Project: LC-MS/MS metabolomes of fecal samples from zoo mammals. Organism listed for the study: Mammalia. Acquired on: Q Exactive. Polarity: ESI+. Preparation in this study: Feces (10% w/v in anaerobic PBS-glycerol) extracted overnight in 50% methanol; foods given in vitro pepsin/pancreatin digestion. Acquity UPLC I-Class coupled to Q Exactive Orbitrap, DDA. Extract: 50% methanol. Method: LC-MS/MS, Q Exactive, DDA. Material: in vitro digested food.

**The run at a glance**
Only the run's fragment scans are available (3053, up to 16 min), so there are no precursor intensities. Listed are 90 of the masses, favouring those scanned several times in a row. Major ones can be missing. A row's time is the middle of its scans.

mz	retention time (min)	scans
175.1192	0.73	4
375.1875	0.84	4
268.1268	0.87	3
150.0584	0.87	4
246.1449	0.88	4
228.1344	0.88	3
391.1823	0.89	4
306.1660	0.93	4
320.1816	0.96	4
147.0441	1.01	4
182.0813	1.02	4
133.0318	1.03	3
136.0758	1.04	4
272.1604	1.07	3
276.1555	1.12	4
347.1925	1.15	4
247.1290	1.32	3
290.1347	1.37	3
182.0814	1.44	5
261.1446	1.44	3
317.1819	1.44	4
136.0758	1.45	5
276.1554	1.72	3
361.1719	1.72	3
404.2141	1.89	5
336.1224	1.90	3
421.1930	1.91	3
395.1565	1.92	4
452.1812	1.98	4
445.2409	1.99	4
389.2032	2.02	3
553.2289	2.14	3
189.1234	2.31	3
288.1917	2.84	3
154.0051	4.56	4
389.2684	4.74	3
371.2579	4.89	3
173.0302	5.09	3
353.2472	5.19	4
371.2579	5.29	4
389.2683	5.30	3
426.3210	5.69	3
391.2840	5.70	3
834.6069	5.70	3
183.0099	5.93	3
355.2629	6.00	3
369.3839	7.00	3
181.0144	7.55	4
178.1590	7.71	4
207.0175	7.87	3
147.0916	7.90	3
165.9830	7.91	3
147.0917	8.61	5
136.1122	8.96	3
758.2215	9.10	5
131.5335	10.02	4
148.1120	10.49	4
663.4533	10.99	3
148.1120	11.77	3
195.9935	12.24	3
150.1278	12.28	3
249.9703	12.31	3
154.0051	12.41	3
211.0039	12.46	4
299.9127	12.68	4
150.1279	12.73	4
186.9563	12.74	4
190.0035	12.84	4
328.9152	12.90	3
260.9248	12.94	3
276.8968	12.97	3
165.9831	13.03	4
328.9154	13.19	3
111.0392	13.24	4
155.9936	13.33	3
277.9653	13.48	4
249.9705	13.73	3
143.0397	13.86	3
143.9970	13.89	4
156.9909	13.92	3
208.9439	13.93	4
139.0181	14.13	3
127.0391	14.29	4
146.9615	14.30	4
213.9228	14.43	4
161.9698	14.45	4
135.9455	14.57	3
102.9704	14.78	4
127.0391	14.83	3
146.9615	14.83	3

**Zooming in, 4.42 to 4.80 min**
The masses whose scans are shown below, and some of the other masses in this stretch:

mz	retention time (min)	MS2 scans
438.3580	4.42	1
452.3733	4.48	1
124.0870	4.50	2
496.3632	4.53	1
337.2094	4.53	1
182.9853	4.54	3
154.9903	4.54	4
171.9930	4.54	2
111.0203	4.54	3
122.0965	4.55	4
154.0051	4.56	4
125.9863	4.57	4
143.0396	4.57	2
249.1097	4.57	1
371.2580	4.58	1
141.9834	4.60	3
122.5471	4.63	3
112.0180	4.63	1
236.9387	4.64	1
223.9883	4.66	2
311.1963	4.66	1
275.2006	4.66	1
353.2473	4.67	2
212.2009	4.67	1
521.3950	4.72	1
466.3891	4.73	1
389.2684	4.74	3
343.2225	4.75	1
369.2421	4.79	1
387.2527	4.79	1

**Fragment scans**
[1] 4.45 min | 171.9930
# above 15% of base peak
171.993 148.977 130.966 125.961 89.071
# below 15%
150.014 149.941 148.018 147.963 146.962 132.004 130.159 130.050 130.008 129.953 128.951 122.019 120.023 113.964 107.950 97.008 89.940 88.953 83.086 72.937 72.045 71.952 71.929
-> Reads as inorganic or metal-containing ion.

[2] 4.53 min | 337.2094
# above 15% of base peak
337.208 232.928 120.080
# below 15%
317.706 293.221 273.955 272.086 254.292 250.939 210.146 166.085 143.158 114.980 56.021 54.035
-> Composition C16H30N2NaO4+; not identified further. Another ion of the same compound would help confirm this.

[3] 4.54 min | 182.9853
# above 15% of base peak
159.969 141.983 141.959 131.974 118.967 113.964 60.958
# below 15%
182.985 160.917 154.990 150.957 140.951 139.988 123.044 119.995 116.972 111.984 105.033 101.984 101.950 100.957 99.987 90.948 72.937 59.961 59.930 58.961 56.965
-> Reads as inorganic or metal-containing ion.

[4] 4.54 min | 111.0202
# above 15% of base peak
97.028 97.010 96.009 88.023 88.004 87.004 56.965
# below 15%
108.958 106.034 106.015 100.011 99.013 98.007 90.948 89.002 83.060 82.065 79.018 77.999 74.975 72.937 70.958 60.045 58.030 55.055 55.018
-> No confident match or formula.

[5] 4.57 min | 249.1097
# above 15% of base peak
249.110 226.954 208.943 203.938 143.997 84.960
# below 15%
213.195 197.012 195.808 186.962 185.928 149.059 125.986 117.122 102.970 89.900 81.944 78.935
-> Reads as inorganic or metal-containing ion.

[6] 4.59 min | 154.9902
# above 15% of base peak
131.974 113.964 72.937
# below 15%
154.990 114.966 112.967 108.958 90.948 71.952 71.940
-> Reads as inorganic or metal-containing ion.

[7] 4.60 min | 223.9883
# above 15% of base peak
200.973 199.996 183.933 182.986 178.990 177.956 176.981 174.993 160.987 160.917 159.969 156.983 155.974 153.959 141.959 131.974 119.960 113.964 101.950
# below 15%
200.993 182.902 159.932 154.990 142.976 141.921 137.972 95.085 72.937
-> Reads as inorganic or metal-containing ion.

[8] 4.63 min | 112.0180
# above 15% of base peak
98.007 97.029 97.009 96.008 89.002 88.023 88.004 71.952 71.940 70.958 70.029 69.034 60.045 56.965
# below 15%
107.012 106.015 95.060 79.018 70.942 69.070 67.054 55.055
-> Small ions: 60.045 C2H6NO+.

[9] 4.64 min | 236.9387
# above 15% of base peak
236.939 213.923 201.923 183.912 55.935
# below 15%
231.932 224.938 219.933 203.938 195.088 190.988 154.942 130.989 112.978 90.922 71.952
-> Reads as inorganic or metal-containing ion.

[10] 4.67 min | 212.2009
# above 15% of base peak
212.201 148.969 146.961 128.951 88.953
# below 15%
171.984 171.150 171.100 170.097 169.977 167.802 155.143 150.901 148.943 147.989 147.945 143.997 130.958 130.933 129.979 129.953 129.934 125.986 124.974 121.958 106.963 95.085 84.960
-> Ion formula probably C13H26NO+. The call may need more than this one scan. Much of the strong signal is not assigned to this ion.

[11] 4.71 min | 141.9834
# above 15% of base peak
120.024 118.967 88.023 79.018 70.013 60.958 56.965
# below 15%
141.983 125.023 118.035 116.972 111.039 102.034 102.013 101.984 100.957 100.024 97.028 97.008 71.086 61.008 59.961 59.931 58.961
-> Small ions: 79.018 C5H3O+.

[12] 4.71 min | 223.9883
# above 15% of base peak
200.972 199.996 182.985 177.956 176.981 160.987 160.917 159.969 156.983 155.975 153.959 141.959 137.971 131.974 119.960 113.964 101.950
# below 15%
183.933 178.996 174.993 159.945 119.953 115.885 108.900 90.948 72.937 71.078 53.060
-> Reads as inorganic or metal-containing ion.

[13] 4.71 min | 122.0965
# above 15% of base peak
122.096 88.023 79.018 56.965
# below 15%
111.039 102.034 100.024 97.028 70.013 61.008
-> Ion formula probably C8H12N+. May be an in-source fragment. Much of the strong signal is not assigned to this ion.

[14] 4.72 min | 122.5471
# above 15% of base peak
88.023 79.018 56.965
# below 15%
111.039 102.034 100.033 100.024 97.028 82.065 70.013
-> Unassigned.

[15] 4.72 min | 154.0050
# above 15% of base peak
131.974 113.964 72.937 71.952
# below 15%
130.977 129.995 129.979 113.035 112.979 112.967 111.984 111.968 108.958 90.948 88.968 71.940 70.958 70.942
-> Reads as inorganic or metal-containing ion.

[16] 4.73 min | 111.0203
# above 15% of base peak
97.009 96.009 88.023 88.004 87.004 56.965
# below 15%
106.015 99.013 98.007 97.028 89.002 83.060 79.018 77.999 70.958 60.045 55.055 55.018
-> No annotation.

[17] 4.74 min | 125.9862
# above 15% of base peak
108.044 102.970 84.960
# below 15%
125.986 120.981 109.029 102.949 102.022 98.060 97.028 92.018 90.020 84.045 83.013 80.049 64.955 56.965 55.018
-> Reads as calcium adduct ion (CaC3H4NO2+).

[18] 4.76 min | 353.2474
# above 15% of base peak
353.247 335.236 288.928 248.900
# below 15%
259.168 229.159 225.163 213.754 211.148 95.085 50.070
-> Peaks explained: 335.236 C24H31O+, 229.159 C16H21O+, 225.163 C17H21+, 211.148 C16H19+, 95.085 C7H11+. Composition C24H33O2+; not identified further. May be an in-source fragment.

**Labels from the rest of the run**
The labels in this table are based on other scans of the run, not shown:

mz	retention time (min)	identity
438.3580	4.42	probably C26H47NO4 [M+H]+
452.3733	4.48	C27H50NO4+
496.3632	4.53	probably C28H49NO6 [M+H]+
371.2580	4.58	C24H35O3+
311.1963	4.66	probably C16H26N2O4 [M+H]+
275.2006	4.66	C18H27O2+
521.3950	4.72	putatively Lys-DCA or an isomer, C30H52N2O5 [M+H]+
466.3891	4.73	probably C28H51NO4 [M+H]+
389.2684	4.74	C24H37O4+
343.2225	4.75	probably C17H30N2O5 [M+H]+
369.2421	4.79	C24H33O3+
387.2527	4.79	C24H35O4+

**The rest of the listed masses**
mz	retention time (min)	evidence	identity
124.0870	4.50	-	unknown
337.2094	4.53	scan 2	probably C16H30N2NaO4+
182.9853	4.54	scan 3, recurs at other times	probably an inorganic or metal-containing ion (perhaps background, or a peak's tail)
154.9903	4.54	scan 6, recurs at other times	probably an inorganic or metal-containing ion (perhaps background, or a peak's tail)
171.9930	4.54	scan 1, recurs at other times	probably an inorganic or metal-containing ion (perhaps background, or a peak's tail)
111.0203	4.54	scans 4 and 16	unknown
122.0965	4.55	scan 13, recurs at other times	tentatively C8H12N+ (the spectrum may be mixed) (perhaps background, or a peak's tail)
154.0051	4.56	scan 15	probably an inorganic or metal-containing ion
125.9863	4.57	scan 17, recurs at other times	probably a calcium adduct ion (perhaps background, or a peak's tail)
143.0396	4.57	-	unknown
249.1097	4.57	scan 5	probably an inorganic or metal-containing ion
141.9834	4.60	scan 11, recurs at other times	unknown (perhaps background, or a peak's tail)
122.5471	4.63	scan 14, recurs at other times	unknown (perhaps background, or a peak's tail)
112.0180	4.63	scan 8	unknown
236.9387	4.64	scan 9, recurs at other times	probably an inorganic or metal-containing ion (perhaps background, or a peak's tail)
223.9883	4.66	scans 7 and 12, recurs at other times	probably an inorganic or metal-containing ion (perhaps background, or a peak's tail)
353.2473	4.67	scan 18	probably C24H33O2+
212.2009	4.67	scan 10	tentatively C13H26NO+ (the spectrum may be mixed)